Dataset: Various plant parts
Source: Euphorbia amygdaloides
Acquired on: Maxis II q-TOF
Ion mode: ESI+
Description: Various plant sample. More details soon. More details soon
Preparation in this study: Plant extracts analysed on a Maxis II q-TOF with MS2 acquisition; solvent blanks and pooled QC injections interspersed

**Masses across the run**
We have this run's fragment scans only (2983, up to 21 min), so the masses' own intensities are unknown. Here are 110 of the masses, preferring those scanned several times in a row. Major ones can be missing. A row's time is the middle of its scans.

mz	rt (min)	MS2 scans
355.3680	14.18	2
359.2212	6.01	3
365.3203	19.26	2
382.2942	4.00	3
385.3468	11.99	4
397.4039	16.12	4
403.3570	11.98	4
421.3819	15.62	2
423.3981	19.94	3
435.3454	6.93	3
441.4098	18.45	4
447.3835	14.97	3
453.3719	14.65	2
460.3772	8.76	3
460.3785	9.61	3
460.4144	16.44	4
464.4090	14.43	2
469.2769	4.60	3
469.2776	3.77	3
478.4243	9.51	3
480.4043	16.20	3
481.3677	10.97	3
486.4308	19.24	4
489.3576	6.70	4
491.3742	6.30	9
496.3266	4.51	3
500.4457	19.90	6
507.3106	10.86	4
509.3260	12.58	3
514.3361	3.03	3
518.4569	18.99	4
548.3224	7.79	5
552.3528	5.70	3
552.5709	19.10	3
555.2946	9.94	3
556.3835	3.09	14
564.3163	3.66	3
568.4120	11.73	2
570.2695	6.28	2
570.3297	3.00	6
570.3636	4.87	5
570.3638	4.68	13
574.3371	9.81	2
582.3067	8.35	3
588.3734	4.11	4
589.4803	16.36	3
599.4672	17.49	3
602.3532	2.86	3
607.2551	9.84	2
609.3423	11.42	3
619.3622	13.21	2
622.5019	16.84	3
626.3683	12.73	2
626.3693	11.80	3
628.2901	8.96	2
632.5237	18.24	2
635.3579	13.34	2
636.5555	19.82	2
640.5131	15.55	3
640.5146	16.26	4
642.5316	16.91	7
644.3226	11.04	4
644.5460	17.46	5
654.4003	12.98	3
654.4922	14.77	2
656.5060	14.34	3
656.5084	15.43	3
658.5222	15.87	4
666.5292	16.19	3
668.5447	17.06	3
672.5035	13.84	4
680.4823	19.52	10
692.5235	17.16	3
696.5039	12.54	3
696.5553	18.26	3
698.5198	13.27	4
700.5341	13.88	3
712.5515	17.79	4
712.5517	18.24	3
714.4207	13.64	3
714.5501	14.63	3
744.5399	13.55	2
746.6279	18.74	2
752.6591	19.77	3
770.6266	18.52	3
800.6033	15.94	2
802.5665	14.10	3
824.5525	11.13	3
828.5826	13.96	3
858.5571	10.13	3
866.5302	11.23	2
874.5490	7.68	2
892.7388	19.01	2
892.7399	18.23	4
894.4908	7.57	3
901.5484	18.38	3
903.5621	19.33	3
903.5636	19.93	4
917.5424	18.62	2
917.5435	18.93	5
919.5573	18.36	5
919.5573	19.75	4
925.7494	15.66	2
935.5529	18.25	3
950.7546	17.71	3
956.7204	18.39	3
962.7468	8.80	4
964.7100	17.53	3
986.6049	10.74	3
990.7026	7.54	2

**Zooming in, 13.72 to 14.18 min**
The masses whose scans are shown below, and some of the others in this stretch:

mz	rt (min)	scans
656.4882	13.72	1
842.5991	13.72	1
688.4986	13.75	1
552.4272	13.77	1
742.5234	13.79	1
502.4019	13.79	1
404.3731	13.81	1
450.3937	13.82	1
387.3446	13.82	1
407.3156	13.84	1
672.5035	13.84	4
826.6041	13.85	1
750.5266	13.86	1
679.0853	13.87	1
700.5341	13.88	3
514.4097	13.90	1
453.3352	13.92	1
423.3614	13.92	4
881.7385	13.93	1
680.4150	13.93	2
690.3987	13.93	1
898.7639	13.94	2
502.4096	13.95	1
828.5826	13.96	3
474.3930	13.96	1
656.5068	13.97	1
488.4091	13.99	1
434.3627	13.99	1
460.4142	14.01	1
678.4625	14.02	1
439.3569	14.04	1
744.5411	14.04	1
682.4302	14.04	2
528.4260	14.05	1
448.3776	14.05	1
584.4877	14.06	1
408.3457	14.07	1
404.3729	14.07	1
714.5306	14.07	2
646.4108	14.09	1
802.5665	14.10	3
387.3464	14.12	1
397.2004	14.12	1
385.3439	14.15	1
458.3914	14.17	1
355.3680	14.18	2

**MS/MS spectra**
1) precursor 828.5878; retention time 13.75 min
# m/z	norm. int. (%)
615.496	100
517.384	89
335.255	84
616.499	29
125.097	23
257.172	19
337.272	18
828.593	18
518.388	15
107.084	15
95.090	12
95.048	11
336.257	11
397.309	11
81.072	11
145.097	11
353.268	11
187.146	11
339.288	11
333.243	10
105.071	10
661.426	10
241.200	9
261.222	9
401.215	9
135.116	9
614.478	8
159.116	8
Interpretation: By mass alone: 159.116 C12H15+, 135.116 C10H15+, 107.084 C8H11+. No formula scored well. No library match.

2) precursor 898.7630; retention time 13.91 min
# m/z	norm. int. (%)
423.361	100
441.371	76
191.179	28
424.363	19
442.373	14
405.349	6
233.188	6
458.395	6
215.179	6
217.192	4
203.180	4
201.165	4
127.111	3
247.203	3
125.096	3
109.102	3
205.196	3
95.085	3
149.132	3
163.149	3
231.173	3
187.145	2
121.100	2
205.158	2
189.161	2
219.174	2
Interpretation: Ion C60H100NO4+, likely [2M+NH4]+ of C30H48O2; structure open. This ion alone may not settle the call. (p = 0.92).
Peaks: 458.395 C30H52NO2+ | 441.371 C30H49O2+ | 423.361 C30H47O+ | 405.349 C30H45+ | 233.188 C16H25O+ | 191.179 C14H23+

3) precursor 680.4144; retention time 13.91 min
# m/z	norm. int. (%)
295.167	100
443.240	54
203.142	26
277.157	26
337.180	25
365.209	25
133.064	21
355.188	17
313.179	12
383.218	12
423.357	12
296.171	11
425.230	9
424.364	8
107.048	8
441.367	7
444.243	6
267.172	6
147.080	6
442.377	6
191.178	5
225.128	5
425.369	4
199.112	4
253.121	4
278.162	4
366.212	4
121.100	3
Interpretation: Ion formula probably C40H58NO8+. (p = 0.82).
Peaks: 443.240 C26H35O6+ | 425.230 C26H33O5+ | 383.218 C24H31O4+ | 365.209 C24H29O3+ | 355.188 C22H27O4+ | 337.180 C25H23N+• | 313.179 C20H25O3+ | 295.167 C20H23O2+ | 277.157 C20H21O+ | 267.172 C19H23O+ | 203.142 C14H19O+ | 199.112 C14H15O+ | 191.178 C14H23+ | 147.080 C10H11O+ | 133.064 C9H9O+ | 107.048 C7H7O+

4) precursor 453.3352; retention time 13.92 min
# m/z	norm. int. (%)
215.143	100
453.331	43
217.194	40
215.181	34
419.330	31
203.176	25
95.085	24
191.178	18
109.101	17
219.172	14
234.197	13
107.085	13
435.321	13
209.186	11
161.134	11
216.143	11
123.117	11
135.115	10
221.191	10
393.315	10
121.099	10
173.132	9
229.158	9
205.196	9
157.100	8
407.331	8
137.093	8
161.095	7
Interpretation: The ion is C30H45O3+. (p = 0.99).
Peaks: 453.331 precursor | 234.197 C16H26O+• | 229.158 C16H21O+ | 217.194 C16H25+ | 215.143 C15H19O+ | 191.178 C14H23+ | 173.132 C13H17+ | 161.095 C11H13O+ | 157.100 C12H13+ | 123.117 C9H15+ | 109.101 C8H13+ | 107.085 C8H11+ | 95.085 C7H11+

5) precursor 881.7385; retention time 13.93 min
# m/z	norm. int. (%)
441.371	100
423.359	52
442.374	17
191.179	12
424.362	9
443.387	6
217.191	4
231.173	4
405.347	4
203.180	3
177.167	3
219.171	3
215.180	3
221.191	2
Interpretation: Elutes with scan 2, and together they fit one molecule, C30H48O2, as [2M+NH4]+ there and [2M+H]+ here. The ion is then C60H97O4+.
Peaks: 443.387 C30H51O2+ | 441.371 C30H49O2+ | 423.359 C30H47O+

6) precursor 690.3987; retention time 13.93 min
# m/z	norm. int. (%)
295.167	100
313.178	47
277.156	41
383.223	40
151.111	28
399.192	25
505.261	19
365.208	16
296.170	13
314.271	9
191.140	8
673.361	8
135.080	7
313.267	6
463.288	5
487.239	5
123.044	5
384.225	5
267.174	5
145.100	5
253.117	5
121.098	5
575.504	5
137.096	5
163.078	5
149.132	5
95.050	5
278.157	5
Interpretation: By mass alone: 151.111 C10H15O+, 145.100 C11H13+, 135.080 C9H11O+, 123.044 C7H7O2+. No formula scored well. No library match.

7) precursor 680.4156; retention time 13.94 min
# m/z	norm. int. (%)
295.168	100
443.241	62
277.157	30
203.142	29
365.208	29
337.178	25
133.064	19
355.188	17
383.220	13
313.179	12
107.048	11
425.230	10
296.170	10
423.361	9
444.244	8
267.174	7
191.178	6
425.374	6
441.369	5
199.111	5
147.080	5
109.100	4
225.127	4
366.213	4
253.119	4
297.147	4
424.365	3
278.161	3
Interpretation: Ion C40H58NO8+, likely [M+NH4]+ of C40H54O8; structure open. (p = 0.82).
Peaks: 443.241 C26H35O6+ | 441.369 C30H49O2+ | 425.374 C30H49O+ | 425.230 C26H33O5+ | 423.361 C30H47O+ | 383.220 C24H31O4+ | 365.208 C24H29O3+ | 355.188 C22H27O4+ | 337.178 C22H25O3+ | 313.179 C20H25O3+ | 295.168 C20H23O2+ | 277.157 C20H21O+ | 267.174 C19H23O+ | 203.142 C14H19O+ | 199.111 C14H15O+ | 191.178 C14H23+ | 147.080 C10H11O+ | 133.064 C9H9O+ | 109.100 C8H13+ | 107.048 C7H7O+

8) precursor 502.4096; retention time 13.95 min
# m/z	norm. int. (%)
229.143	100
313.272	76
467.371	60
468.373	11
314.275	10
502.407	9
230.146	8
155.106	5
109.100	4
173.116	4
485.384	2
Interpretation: The ion is C28H56NO6+. (p = 1.00).
Peaks: 502.407 precursor | 467.371 C28H51O5+ | 313.272 C19H37O3+ | 229.143 C12H21O4+ | 155.106 C9H15O2+ | 109.100 C8H13+

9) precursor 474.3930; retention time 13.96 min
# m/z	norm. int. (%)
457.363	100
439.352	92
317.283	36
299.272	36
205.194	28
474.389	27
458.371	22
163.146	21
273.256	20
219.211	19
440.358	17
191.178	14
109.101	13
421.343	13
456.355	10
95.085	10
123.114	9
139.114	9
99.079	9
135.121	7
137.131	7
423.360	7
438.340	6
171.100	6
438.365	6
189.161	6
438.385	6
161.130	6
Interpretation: Ion C30H52NO3+, likely [M+NH4]+ of C30H48O3; structure open. (p = 0.95).
Peaks: 474.389 precursor | 458.371 C30H50O3+• | 457.363 C30H49O3+ | 456.355 C30H48O3+• | 421.343 C30H45O+ | 317.283 C22H37O+ | 299.272 C22H35+ | 273.256 C20H33+ | 205.194 C15H25+ | 191.178 C14H23+ | 171.100 C9H15O3+ | 137.131 C10H17+ | 109.101 C8H13+ | 99.079 C6H11O+ | 95.085 C7H11+

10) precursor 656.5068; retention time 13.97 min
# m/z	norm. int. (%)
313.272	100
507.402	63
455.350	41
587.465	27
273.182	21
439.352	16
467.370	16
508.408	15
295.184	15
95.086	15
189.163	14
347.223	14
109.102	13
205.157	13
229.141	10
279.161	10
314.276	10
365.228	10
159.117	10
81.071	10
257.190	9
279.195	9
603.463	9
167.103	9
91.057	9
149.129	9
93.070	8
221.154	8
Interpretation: Ion formula probably C37H70NO8+. A better scan would help confirm this. (p = 0.73).
Peaks: 507.402 C31H55O5+ | 467.370 C28H51O5+ | 347.223 C24H29NO+• | 313.272 C19H37O3+ | 279.195 C17H27O3+ | 279.161 C19H21NO+• | 229.141 C12H21O4+ | 205.157 C14H21O+ | 189.163 C14H21+ | 95.086 C7H11+ | 93.070 C7H9+

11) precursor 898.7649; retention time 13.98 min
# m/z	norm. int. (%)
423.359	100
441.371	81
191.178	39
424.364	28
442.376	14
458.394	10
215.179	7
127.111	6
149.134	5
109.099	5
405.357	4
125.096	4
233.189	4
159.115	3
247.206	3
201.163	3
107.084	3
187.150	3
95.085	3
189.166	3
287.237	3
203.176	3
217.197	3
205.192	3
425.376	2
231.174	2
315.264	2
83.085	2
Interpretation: Ion C60H100NO4+, likely [2M+NH4]+ of C30H48O2; structure open. This ion alone may not settle the call. (p = 0.89).
Peaks: 441.371 C30H49O2+ | 423.359 C30H47O+ | 215.179 C16H23+ | 191.178 C14H23+ | 127.111 C8H15O+ | 125.096 C8H13O+

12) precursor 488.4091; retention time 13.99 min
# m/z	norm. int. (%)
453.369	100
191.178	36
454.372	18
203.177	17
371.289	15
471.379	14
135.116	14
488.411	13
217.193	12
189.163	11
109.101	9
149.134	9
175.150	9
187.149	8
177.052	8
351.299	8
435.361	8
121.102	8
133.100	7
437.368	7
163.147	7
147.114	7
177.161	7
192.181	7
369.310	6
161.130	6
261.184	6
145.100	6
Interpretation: Ion C31H54NO3+, likely [M+NH4]+ of C31H50O3; structure open. (p = 0.97).
Peaks: 488.411 precursor | 471.379 C31H51O3+ | 453.369 C31H49O2+ | 435.361 C31H47O+ | 261.184 C17H25O2+ | 191.178 C14H23+ | 189.163 C14H21+ | 163.147 C12H19+ | 145.100 C11H13+ | 135.116 C10H15+ | 109.101 C8H13+

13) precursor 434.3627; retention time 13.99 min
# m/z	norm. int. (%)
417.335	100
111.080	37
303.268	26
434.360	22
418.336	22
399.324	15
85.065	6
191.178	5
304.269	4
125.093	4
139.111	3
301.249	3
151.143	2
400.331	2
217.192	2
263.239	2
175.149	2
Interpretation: Ion formula probably C27H48NO3+. (p = 0.55).
Peaks: 434.360 precursor | 417.335 C27H45O3+ | 399.324 C27H43O2+ | 191.178 C14H23+ | 111.080 C7H11O+ | 85.065 C5H9O+

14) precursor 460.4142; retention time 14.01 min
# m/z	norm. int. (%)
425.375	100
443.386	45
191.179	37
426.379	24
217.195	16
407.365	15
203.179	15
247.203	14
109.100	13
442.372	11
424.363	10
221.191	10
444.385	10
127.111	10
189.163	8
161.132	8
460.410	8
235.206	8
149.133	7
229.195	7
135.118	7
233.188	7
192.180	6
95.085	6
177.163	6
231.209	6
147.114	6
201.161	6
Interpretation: Ion C30H54NO2+, likely [M+NH4]+ of C30H50O2; structure open. (p = 0.97).
Peaks: 460.410 precursor | 443.386 C30H51O2+ | 425.375 C30H49O+ | 407.365 C30H47+ | 247.203 C17H27O+ | 233.188 C16H25O+ | 231.209 C17H27+ | 229.195 C17H25+ | 203.179 C15H23+ | 191.179 C14H23+ | 189.163 C14H21+ | 177.163 C13H21+ | 127.111 C8H15O+ | 109.100 C8H13+ | 95.085 C7H11+

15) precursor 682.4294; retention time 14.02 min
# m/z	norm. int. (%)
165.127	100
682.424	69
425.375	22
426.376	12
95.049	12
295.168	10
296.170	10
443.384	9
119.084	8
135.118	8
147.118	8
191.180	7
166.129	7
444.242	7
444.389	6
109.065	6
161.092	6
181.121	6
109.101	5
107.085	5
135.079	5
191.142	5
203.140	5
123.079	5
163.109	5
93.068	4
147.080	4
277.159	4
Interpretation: Ion formula probably C40H60NO8+. (p = 0.79).
Chance of each structure for C40H56O8 [M+NH4]+: Bisandrographolide A, C=C1CCC2C(C)(CO)C(O)CCC2(C)C1C=CC1=CC(C(CC2C(=C)CCC3C(C)(CO)C(O)CCC23C)C2=CCOC2=O)OC1=O, p=0.13 | none of these, p=0.87
Peaks: 682.424 precursor | 443.384 C30H51O2+ | 425.375 C30H49O+ | 296.170 C12H26NO7+ | 295.168 C20H23O2+ | 191.142 C13H19O+ | 181.121 C11H17O2+ | 165.127 C11H17O+ | 147.080 C10H11O+ | 135.079 C9H11O+ | 123.079 C8H11O+ | 119.084 C9H11+ | 109.101 C8H13+ | 109.065 C7H9O+ | 107.085 C8H11+ | 95.049 C6H7O+

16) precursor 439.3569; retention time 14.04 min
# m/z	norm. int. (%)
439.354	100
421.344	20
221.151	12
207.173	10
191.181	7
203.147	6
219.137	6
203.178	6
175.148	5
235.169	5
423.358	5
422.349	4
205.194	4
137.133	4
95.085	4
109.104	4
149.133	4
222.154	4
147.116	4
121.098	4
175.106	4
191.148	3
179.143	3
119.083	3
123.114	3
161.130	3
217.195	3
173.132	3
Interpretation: The ion is C30H47O2+.

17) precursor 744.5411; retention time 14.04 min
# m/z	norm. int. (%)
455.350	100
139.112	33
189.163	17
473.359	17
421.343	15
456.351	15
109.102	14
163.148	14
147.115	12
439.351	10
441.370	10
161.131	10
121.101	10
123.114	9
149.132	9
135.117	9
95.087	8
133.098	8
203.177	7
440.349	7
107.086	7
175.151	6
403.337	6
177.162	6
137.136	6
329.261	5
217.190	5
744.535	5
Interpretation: By mass alone: 163.148 C12H19+, 149.132 C11H17+, 135.117 C10H15+. No formula scored well. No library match.

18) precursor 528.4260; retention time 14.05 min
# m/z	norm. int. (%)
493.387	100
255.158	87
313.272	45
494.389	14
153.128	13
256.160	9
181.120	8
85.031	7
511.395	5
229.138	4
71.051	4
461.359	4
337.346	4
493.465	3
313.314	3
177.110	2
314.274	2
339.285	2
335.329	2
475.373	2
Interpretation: Ion formula probably C30H58NO6+.
Peaks: 511.395 C30H55O6+ | 493.387 C30H53O5+ | 313.272 C19H37O3+ | 255.158 C14H23O4+

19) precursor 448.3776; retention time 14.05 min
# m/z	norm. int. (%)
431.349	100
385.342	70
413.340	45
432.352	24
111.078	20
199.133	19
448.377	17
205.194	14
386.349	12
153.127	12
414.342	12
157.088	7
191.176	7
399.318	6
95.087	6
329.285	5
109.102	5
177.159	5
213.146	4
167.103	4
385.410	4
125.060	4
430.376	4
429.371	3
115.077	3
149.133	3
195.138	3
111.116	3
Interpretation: The ion is C28H50NO3+. (p = 0.98).
Peaks: 448.377 precursor | 431.349 C28H47O3+ | 413.340 C28H45O2+ | 205.194 C15H25+ | 153.127 C10H17O+

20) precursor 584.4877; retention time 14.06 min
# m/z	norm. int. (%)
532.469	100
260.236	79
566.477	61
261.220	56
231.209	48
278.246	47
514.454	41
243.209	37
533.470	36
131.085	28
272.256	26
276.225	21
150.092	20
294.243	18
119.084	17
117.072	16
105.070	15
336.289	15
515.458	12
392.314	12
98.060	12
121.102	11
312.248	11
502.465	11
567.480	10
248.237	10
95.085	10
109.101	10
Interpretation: Ion C34H66NO6+, likely [M+H]+ of C34H65NO6; structure open. (p = 0.89).
Peaks: 566.477 C34H64NO5+ | 336.289 C21H38NO2+ | 278.246 C18H32NO+ | 272.256 C16H34NO2+ | 261.220 C18H29O+ | 260.236 C18H30N+ | 243.209 C18H27+ | 231.209 C17H27+ | 131.085 C10H11+ | 119.084 C9H11+ | 109.101 C8H13+ | 105.070 C8H9+ | 98.060 C5H8NO+ | 95.085 C7H11+

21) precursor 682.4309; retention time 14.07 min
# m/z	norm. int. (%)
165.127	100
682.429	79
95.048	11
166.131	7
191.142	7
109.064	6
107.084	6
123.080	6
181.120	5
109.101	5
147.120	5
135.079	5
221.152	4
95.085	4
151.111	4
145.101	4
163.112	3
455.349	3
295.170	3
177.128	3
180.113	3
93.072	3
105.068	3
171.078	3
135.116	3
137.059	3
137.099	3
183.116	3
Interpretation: Ion formula probably C40H60NO8+. A better scan would help confirm this. (p = 0.78).
Peaks: 682.429 precursor | 221.152 C14H21O2+ | 191.142 C13H19O+ | 165.127 C11H17O+ | 135.079 C9H11O+ | 123.080 C8H11O+ | 109.101 C8H13+ | 109.064 C7H9O+ | 95.085 C7H11+

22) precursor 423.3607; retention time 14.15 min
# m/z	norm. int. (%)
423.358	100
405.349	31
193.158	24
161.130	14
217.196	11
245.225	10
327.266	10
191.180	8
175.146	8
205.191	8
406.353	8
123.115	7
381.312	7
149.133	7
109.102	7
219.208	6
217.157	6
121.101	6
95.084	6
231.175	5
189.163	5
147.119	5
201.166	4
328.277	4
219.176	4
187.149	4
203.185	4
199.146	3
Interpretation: The ion is C30H47O+. (p = 1.00).
Peaks: 423.358 precursor | 405.349 C30H45+ | 381.312 C27H41O+ | 327.266 C23H35O+ | 245.225 C18H29+ | 217.157 C15H21O+ | 199.146 C15H19+ | 193.158 C13H21O+ | 189.163 C14H21+ | 175.146 C13H19+ | 123.115 C9H15+ | 95.084 C7H11+

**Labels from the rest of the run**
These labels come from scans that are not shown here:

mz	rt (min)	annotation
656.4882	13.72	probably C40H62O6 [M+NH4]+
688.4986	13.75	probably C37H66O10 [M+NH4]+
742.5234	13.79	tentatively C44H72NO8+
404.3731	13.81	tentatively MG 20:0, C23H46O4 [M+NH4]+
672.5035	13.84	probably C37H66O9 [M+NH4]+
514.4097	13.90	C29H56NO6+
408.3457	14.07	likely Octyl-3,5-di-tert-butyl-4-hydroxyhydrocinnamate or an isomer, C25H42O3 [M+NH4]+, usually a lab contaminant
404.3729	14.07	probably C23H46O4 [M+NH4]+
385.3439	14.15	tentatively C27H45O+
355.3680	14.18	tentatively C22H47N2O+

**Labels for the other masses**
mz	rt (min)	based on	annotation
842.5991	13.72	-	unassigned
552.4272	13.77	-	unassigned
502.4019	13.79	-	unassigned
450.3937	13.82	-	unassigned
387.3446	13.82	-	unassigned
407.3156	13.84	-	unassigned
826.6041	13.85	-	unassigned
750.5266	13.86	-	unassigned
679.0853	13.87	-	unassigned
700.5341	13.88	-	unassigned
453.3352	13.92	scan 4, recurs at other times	C30H45O3+ (perhaps background, or a peak's tail)
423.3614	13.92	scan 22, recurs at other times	C30H47O+ (perhaps background, or a peak's tail)
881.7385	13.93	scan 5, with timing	probably [2M+H]+ of the molecule that gives 898.7639 (C30H48O2)
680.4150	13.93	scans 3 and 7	probably C40H54O8 [M+NH4]+
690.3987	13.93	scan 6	unassigned
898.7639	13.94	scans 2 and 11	probably C30H48O2 [2M+NH4]+
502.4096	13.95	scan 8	C28H56NO6+
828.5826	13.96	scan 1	unassigned
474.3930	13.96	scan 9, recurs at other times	probably C30H48O3 [M+NH4]+ (perhaps background, or a peak's tail)
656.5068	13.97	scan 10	tentatively C37H70NO8+
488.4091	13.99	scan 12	probably C31H50O3 [M+NH4]+
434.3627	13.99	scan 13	tentatively C27H48NO3+
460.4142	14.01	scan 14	probably C30H50O2 [M+NH4]+
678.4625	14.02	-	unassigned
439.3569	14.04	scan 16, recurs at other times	probably C30H47O2+ (perhaps background, or a peak's tail)
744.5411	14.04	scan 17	unassigned
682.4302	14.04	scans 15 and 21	tentatively C40H60NO8+
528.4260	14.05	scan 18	tentatively C30H58NO6+
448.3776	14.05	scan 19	C28H50NO3+
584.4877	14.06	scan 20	probably C34H65NO6 [M+H]+
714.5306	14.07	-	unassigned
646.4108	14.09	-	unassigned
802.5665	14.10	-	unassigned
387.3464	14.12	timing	probably [M+H]+ of the molecule that gives 404.3729 (C23H46O4)
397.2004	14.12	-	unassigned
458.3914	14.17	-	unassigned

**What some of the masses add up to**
- At 13.94 min, 2 masses probably come from one molecule, C30H48O2: 898.7639 [2M+NH4]+ and 881.7385 [2M+H]+.
- At 14.07 min, 2 masses probably come from one molecule, C23H46O4: 404.3729 [M+NH4]+ and 387.3464 [M+H]+.